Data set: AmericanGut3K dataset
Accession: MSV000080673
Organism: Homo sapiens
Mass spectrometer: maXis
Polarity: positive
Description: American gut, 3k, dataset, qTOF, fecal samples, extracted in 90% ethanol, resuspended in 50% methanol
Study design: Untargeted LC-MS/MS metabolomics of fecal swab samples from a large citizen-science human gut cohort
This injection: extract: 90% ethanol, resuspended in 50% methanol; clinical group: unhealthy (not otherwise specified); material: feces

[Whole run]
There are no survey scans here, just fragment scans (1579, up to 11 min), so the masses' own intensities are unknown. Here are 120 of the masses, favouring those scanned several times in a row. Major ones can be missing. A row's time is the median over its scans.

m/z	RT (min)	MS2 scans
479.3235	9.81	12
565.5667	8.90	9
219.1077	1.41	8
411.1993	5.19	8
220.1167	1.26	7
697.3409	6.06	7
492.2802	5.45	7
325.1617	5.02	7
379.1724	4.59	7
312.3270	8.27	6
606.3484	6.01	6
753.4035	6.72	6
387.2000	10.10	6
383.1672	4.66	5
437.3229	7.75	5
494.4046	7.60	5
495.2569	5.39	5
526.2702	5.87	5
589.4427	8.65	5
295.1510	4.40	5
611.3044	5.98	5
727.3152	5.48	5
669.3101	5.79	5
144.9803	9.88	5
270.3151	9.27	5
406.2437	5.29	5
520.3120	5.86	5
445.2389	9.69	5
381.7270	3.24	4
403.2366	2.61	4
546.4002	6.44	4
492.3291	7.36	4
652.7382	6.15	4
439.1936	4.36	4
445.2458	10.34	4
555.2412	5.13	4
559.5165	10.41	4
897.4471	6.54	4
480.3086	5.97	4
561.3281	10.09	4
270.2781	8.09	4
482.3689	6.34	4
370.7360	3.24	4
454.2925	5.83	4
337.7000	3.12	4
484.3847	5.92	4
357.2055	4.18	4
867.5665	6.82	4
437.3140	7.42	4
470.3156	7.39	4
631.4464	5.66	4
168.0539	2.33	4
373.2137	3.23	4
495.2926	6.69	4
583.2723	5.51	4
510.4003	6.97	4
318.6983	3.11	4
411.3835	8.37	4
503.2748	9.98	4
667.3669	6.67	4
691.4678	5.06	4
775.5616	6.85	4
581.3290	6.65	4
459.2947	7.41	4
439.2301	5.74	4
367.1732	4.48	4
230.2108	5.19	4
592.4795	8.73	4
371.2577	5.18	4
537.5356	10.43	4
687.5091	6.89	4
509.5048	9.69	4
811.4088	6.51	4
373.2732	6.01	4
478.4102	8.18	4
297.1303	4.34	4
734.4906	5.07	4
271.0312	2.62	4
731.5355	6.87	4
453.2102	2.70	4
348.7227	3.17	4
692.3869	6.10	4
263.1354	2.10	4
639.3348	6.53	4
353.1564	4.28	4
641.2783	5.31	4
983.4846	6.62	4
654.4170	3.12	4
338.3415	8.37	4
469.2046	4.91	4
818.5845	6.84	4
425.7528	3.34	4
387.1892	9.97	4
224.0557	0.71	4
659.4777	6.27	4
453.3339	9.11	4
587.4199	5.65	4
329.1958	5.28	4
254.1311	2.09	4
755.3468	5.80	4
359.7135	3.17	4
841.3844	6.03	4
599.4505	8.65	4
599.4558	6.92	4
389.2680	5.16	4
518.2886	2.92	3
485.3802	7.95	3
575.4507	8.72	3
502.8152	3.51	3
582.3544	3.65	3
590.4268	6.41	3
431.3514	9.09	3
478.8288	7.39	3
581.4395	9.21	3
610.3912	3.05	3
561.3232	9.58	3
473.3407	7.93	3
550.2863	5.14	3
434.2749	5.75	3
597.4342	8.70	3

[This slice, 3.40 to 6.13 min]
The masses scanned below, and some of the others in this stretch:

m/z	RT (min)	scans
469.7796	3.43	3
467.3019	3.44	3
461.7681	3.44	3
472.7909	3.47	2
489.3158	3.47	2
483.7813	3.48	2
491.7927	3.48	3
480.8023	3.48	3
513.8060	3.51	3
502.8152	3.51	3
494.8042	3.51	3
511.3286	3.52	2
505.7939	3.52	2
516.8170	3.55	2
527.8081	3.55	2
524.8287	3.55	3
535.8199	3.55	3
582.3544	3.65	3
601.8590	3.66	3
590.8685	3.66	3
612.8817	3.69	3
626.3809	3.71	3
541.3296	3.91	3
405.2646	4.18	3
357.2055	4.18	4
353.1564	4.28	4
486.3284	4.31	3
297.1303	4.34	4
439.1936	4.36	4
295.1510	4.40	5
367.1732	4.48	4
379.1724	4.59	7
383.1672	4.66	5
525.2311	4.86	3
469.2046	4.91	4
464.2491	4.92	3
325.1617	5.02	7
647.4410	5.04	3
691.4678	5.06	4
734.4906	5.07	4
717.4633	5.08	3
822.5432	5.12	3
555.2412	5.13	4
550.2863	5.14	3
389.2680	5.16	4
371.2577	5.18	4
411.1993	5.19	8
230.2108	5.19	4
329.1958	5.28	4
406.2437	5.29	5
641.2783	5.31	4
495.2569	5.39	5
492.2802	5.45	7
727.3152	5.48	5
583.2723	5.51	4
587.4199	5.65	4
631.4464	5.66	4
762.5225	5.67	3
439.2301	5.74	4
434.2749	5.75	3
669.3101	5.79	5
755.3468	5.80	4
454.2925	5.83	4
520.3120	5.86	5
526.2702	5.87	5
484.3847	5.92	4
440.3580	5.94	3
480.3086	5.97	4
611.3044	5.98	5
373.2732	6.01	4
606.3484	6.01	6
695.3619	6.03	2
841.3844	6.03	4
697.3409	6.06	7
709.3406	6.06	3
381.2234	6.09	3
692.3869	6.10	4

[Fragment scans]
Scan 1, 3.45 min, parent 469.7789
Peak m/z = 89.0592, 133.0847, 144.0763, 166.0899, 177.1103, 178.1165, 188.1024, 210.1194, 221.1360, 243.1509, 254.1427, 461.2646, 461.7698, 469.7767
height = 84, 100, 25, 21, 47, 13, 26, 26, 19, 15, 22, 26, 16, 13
Small ions: 89.0592 C4H9O2+. Often a marker: 89.0592 (polyethylene glycol unit); isomers are possible. Formula: undetermined. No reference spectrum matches.

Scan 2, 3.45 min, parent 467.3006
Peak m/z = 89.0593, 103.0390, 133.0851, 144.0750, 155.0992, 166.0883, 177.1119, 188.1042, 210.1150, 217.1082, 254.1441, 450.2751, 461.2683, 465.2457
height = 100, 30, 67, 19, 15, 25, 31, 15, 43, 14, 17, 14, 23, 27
Best ion formula, uncertain: C26H43O7+. This scan alone may not settle the call.

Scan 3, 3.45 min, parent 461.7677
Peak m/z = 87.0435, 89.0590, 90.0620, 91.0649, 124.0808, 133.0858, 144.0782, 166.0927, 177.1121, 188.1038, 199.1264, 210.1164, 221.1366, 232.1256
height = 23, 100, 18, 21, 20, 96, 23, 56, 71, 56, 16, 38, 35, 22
Small ions: 89.0590 C4H9O2+, 87.0435 C4H7O2+. Often a marker: 89.0590 (polyethylene glycol unit); isomers are possible. Formula: undetermined. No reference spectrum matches.

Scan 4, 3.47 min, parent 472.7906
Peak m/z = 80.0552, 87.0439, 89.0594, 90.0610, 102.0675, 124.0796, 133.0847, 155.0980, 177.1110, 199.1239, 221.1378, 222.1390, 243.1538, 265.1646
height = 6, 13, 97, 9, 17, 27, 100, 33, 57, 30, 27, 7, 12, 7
Small ions: 89.0594 C4H9O2+, 87.0439 C4H7O2+. Often a marker: 89.0594 (polyethylene glycol unit); isomers are possible. Formula: undetermined. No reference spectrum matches.

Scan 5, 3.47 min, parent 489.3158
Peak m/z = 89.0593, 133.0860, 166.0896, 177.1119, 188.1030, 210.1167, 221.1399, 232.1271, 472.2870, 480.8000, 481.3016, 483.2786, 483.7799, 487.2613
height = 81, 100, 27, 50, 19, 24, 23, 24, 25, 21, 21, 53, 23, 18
Losses from the precursor: NH3 to 472.2870. Small ions: 133.0860 C6H13O3+, 89.0593 C4H9O2+. Often a marker: 133.0860 (polyethylene glycol unit), 89.0593 (polyethylene glycol unit); isomers are possible. Formula: undetermined. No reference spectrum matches.

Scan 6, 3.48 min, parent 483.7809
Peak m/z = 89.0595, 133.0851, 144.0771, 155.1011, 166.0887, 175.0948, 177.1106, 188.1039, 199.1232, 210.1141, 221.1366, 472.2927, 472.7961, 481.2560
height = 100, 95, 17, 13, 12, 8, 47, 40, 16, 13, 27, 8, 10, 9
Small ions: 89.0595 C4H9O2+. Often a marker: 89.0595 (polyethylene glycol unit); isomers are possible. Formula: undetermined. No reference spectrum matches.

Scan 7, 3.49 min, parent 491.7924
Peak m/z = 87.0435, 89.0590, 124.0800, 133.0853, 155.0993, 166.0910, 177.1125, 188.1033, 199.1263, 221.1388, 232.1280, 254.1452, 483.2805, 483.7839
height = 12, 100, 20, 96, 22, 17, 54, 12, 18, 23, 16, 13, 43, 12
Small ions: 89.0590 C4H9O2+, 87.0435 C4H7O2+. Often a marker: 89.0590 (polyethylene glycol unit); isomers are possible. Formula: undetermined. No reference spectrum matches.

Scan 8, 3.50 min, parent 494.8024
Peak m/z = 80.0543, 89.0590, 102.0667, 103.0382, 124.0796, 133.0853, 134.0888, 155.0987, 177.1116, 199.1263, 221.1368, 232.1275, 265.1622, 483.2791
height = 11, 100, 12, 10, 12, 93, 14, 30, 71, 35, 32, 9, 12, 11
Small ions: 103.0382 C4H7O3+, 89.0590 C4H9O2+. Often a marker: 89.0590 (polyethylene glycol unit); isomers are possible. Formula: undetermined. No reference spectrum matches.

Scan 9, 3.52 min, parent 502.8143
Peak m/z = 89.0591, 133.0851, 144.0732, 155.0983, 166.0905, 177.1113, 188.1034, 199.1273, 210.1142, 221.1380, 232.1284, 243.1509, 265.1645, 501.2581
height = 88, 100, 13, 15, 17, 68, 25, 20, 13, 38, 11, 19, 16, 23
Small ions: 89.0591 C4H9O2+. Often a marker: 89.0591 (polyethylene glycol unit); isomers are possible. Formula: undetermined. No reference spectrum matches.

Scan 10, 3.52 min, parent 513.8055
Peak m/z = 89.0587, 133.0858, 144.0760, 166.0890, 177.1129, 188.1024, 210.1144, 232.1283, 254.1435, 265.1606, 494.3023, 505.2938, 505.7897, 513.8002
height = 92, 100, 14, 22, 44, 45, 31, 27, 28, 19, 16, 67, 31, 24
Small ions: 144.0760 C5H10N3O2+, 89.0587 C4H9O2+. Often a marker: 89.0587 (polyethylene glycol unit); isomers are possible. Formula: undetermined. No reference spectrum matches.

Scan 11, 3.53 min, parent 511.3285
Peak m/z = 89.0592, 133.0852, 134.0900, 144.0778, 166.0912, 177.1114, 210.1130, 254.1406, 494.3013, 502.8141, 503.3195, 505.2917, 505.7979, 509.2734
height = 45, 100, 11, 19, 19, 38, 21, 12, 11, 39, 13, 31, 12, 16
Best ion formula, uncertain: C28H47O8+. This scan alone may not settle the call. Confidence 0.77.

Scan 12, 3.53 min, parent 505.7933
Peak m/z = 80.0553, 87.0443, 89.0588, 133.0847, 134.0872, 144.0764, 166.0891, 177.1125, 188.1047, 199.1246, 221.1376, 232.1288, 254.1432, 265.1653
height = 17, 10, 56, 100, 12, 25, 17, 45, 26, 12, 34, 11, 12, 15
Small ions: 89.0588 C4H9O2+, 87.0443 C4H7O2+. Often a marker: 89.0588 (polyethylene glycol unit); isomers are possible. Formula: undetermined. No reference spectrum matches.

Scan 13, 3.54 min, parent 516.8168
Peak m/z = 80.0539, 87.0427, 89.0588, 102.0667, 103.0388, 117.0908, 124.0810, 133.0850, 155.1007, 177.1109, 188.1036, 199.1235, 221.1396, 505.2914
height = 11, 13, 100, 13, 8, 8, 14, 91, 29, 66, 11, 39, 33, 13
Small ions: 103.0388 C4H7O3+, 89.0588 C4H9O2+. Often a marker: 89.0588 (polyethylene glycol unit); isomers are possible. Formula: undetermined. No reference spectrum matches.

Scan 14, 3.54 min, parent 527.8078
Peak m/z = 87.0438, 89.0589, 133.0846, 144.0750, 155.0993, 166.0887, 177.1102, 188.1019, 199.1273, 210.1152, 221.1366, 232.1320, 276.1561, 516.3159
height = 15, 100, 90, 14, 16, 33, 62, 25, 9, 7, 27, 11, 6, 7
Small ions: 89.0589 C4H9O2+, 87.0438 C4H7O2+. Often a marker: 89.0589 (polyethylene glycol unit); isomers are possible. Formula: undetermined. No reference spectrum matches.

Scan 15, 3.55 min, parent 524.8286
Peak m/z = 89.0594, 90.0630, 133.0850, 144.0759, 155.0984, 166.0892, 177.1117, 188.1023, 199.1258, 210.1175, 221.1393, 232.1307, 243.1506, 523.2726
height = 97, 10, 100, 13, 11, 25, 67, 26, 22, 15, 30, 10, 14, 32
Small ions: 144.0759 C5H10N3O2+, 89.0594 C4H9O2+. Often a marker: 89.0594 (polyethylene glycol unit); isomers are possible. Formula: undetermined. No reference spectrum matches.

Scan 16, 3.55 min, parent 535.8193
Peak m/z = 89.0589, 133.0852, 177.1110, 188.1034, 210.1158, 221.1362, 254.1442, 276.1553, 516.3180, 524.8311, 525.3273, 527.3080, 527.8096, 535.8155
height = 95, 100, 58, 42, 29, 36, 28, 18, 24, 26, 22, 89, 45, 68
Small ions: 89.0589 C4H9O2+. Often a marker: 89.0589 (polyethylene glycol unit); isomers are possible. Formula: undetermined. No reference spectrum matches.

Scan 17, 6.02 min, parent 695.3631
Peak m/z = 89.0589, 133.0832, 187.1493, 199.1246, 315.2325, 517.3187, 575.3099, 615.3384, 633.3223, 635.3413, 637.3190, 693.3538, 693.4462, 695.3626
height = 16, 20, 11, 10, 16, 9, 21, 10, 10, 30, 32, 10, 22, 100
Best ion formula, uncertain: C36H55O13+. This scan alone may not settle the call.

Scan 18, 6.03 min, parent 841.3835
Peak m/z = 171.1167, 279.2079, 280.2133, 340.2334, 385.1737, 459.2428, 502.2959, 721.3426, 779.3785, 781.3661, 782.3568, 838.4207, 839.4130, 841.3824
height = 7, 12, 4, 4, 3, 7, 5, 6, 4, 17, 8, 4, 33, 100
Best ion formula, uncertain: C41H54N8NaO10+. This scan alone may not settle the call. Confidence 0.78.
Peak assignments: m/z 841.3824 C41H54N8NaO10+ precursor; m/z 782.3568 C40H51N6NaO9+•; m/z 171.1167 C13H15+

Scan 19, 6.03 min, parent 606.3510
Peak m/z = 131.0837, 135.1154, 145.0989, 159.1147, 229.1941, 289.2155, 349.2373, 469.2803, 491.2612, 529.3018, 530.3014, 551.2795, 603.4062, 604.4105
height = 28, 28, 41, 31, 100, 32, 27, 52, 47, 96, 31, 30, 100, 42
Best ion formula, uncertain: C29H52NO12+. This ion alone may not settle the call.

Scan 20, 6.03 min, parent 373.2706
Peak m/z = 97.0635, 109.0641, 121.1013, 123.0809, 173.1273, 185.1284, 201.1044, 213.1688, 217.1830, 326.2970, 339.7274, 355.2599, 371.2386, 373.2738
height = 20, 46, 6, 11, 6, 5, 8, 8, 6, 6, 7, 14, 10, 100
Losses from the precursor: H2O to 355.2599. Small ions: 123.0809 C8H11O+, 121.1013 C9H13+. Formula: undetermined. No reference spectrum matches.

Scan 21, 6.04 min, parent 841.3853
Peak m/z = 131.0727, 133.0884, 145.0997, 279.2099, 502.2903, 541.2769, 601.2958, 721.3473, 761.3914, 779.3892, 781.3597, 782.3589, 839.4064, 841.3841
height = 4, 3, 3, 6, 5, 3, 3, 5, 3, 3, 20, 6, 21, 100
Best ion formula, uncertain: C41H54N8NaO10+. This scan alone may not settle the call. Confidence 0.77.
Peak assignments: m/z 841.3841 C41H54N8NaO10+ precursor; m/z 782.3589 C40H51N6NaO9+•; m/z 781.3597 C39H50N8NaO8+ (C2H4O2 lost); m/z 279.2099 C21H27+; m/z 131.0727 C9H9N+•

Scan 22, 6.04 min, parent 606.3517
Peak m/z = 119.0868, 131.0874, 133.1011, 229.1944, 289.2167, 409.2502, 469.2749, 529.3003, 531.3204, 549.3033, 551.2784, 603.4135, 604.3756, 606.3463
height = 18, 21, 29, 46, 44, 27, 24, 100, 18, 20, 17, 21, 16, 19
Best ion formula, uncertain: C29H52NO12+. This scan alone may not settle the call. Confidence 0.64.
Peak assignments: m/z 606.3463 C29H52NO12+ precursor; m/z 529.3003 C27H45O10+ (C2H7NO2 lost); m/z 289.2167 C19H29O2+; m/z 229.1944 C17H25+; m/z 133.1011 C10H13+

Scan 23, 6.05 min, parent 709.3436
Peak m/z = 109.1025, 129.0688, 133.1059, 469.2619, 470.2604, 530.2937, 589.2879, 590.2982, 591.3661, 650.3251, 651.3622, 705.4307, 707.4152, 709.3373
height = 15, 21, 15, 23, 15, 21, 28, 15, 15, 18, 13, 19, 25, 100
Best ion formula, uncertain: C34H54NaO14+. This scan alone may not settle the call.

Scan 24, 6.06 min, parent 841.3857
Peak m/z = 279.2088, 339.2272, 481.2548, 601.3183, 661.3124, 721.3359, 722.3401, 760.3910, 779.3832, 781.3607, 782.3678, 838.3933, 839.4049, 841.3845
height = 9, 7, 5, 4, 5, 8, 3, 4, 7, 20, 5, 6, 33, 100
Best ion formula, uncertain: C41H54N8NaO10+. This scan alone may not settle the call. Confidence 0.74.
Peak assignments: m/z 841.3845 C41H54N8NaO10+ precursor; m/z 781.3607 C39H50N8NaO8+ (C2H4O2 lost); m/z 779.3832 C40H52N8NaO7+ (CH2O3 lost)

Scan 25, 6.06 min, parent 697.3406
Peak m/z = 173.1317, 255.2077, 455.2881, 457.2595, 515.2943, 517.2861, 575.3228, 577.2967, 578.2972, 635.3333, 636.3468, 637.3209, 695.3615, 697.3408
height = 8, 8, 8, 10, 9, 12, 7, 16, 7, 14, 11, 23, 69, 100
Best ion formula, uncertain: C33H54NaO14+. This scan alone may not settle the call. Confidence 0.80.
Peak assignments: m/z 697.3408 C33H54NaO14+ precursor; m/z 636.3468 C32H53NaO11+•; m/z 517.2861 C22H45O13+; m/z 515.2943 C28H44NaO7+; m/z 173.1317 C13H17+

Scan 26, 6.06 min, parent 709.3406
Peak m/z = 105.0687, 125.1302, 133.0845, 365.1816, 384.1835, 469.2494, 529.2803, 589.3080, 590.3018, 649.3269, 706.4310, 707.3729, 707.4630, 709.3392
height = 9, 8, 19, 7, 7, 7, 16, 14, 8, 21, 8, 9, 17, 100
Best ion formula, uncertain: C34H54NaO14+. This scan alone may not settle the call.

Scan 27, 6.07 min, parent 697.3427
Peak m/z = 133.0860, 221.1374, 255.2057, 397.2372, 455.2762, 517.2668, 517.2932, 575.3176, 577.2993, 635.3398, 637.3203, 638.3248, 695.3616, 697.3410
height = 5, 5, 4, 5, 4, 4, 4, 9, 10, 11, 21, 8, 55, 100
Best ion formula, uncertain: C33H54NaO14+. This scan alone may not settle the call. Confidence 0.79.
Peak assignments: m/z 697.3410 C33H54NaO14+ precursor; m/z 635.3398 C32H52NaO11+ (CH2O3 lost); m/z 455.2762 C26H40NaO5+; m/z 221.1374 C10H21O5+; m/z 133.0860 C6H13O3+

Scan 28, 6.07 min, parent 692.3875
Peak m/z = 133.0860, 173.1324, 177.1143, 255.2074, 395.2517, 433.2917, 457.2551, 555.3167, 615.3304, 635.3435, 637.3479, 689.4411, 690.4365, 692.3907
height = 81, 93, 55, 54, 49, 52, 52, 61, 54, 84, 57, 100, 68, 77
Small ions: 173.1324 C13H17+, 133.0860 C6H13O3+. Often a marker: 133.0860 (polyethylene glycol unit); isomers are possible. Formula: undetermined. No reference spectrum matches.

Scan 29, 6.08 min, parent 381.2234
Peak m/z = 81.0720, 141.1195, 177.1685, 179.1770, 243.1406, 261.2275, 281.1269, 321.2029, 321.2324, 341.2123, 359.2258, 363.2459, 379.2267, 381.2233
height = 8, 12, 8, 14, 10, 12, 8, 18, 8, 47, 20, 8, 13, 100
Best ion formula, uncertain: C19H34NaO6+. This scan alone may not settle the call.

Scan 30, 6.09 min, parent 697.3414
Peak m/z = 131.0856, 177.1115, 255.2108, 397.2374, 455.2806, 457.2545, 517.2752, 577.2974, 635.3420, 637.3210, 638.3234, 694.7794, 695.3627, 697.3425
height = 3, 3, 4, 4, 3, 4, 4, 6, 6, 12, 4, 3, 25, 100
Best ion formula, uncertain: C33H54NaO14+. This scan alone may not settle the call. Confidence 0.81.
Peak assignments: m/z 697.3425 C33H54NaO14+ precursor; m/z 635.3420 C32H52NaO11+ (CH2O3 lost); m/z 517.2752 C27H42NaO8+; m/z 457.2545 C25H38NaO6+; m/z 255.2108 C19H27+; m/z 177.1115 C8H17O4+; m/z 131.0856 C10H11+

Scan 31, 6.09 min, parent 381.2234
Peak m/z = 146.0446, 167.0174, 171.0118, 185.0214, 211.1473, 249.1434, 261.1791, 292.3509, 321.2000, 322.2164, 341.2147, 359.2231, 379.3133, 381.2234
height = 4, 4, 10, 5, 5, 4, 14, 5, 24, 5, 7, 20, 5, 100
Best ion formula, uncertain: C19H34NaO6+. This scan alone may not settle the call.

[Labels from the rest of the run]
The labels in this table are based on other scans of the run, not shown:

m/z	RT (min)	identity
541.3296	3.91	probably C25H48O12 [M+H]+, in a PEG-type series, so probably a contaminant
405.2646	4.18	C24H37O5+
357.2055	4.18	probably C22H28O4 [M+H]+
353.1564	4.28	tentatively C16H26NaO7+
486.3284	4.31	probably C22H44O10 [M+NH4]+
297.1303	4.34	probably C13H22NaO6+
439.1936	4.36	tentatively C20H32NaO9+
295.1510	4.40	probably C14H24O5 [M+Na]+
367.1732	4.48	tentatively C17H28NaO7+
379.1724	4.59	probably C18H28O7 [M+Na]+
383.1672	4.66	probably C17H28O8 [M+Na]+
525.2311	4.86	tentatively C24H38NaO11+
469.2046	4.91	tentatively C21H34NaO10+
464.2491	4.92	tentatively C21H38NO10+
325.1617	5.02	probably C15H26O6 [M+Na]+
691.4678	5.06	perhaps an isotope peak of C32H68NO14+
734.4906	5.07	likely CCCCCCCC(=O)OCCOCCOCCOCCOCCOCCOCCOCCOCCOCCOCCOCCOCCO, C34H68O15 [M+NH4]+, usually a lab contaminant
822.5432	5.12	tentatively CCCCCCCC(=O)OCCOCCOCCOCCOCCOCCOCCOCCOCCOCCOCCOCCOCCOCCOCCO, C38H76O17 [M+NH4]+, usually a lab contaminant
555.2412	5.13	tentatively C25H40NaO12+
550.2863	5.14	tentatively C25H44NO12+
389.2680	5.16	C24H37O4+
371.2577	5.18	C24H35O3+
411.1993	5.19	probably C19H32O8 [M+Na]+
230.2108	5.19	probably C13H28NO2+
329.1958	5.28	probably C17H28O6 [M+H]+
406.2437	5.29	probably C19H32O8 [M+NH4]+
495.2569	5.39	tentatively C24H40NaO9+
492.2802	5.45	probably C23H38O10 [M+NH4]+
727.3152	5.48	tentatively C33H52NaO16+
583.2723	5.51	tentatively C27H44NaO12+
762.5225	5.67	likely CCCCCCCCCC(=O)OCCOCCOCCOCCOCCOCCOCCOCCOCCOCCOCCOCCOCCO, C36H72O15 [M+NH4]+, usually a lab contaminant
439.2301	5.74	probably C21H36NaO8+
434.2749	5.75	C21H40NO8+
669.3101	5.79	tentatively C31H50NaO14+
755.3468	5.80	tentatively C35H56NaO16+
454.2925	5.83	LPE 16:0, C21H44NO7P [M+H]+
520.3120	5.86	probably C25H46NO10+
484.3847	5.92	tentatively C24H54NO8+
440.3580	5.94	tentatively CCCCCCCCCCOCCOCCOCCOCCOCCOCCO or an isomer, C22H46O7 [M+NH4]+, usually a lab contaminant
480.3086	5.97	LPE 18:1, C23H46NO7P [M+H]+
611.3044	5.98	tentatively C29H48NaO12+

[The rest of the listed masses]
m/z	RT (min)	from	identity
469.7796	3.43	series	likely a PEG-type polymer or detergent, one of a series 44.026 Da apart in neutral mass
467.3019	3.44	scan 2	tentatively C26H43O7+, in a PEG-type series, so probably a contaminant
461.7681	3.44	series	likely a PEG-type polymer or detergent, one of a series 44.026 Da apart in neutral mass
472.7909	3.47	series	likely a PEG-type polymer or detergent, one of a series 44.026 Da apart in neutral mass
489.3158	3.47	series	likely a PEG-type polymer or detergent, one of a series 44.026 Da apart in neutral mass
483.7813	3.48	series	likely a PEG-type polymer or detergent, one of a series 44.026 Da apart in neutral mass
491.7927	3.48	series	likely a PEG-type polymer or detergent, one of a series 44.026 Da apart in neutral mass
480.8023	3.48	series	likely a PEG-type polymer or detergent, one of a series 44.026 Da apart in neutral mass
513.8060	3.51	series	likely a PEG-type polymer or detergent, one of a series 44.026 Da apart in neutral mass
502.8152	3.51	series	likely a PEG-type polymer or detergent, one of a series 44.026 Da apart in neutral mass
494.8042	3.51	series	likely a PEG-type polymer or detergent, one of a series 44.026 Da apart in neutral mass
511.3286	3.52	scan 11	tentatively C28H47O8+, in a PEG-type series, so probably a contaminant
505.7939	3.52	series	likely a PEG-type polymer or detergent, one of a series 44.026 Da apart in neutral mass
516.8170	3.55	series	likely a PEG-type polymer or detergent, one of a series 44.026 Da apart in neutral mass
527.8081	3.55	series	likely a PEG-type polymer or detergent, one of a series 44.026 Da apart in neutral mass
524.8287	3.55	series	likely a PEG-type polymer or detergent, one of a series 44.026 Da apart in neutral mass
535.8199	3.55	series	likely a PEG-type polymer or detergent, one of a series 44.026 Da apart in neutral mass
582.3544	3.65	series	likely a PEG-type polymer or detergent, one of a series 44.026 Da apart in neutral mass
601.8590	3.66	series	likely a PEG-type polymer or detergent, one of a series 44.026 Da apart in neutral mass
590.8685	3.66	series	likely a PEG-type polymer or detergent, one of a series 44.026 Da apart in neutral mass
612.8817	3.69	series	likely a PEG-type polymer or detergent, one of a series 44.026 Da apart in neutral mass
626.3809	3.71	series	likely a PEG-type polymer or detergent, one of a series 44.026 Da apart in neutral mass
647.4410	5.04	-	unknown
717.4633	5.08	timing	probably [M+H]+ of the molecule that gives 734.4906 (C34H68O15), usually a lab contaminant
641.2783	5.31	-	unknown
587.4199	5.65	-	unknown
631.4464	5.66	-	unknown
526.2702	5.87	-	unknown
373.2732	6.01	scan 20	unknown
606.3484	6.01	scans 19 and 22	tentatively C29H52NO12+
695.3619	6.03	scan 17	tentatively C36H55O13+
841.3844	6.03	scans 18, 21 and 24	tentatively C41H54N8NaO10+
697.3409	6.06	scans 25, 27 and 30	tentatively C33H54NaO14+
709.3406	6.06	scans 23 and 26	tentatively C34H54NaO14+
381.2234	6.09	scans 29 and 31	tentatively C19H34NaO6+
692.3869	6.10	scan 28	unknown

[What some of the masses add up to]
- At 5.07 min, 2 masses probably come from one molecule, likely CCCCCCCC(=O)OCCOCCOCCOCCOCCOCCOCCOCCOCCOCCOCCOCCOCCO (C34H68O15), usually a lab contaminant: 734.4906 [M+NH4]+ and 717.4633 [M+H]+.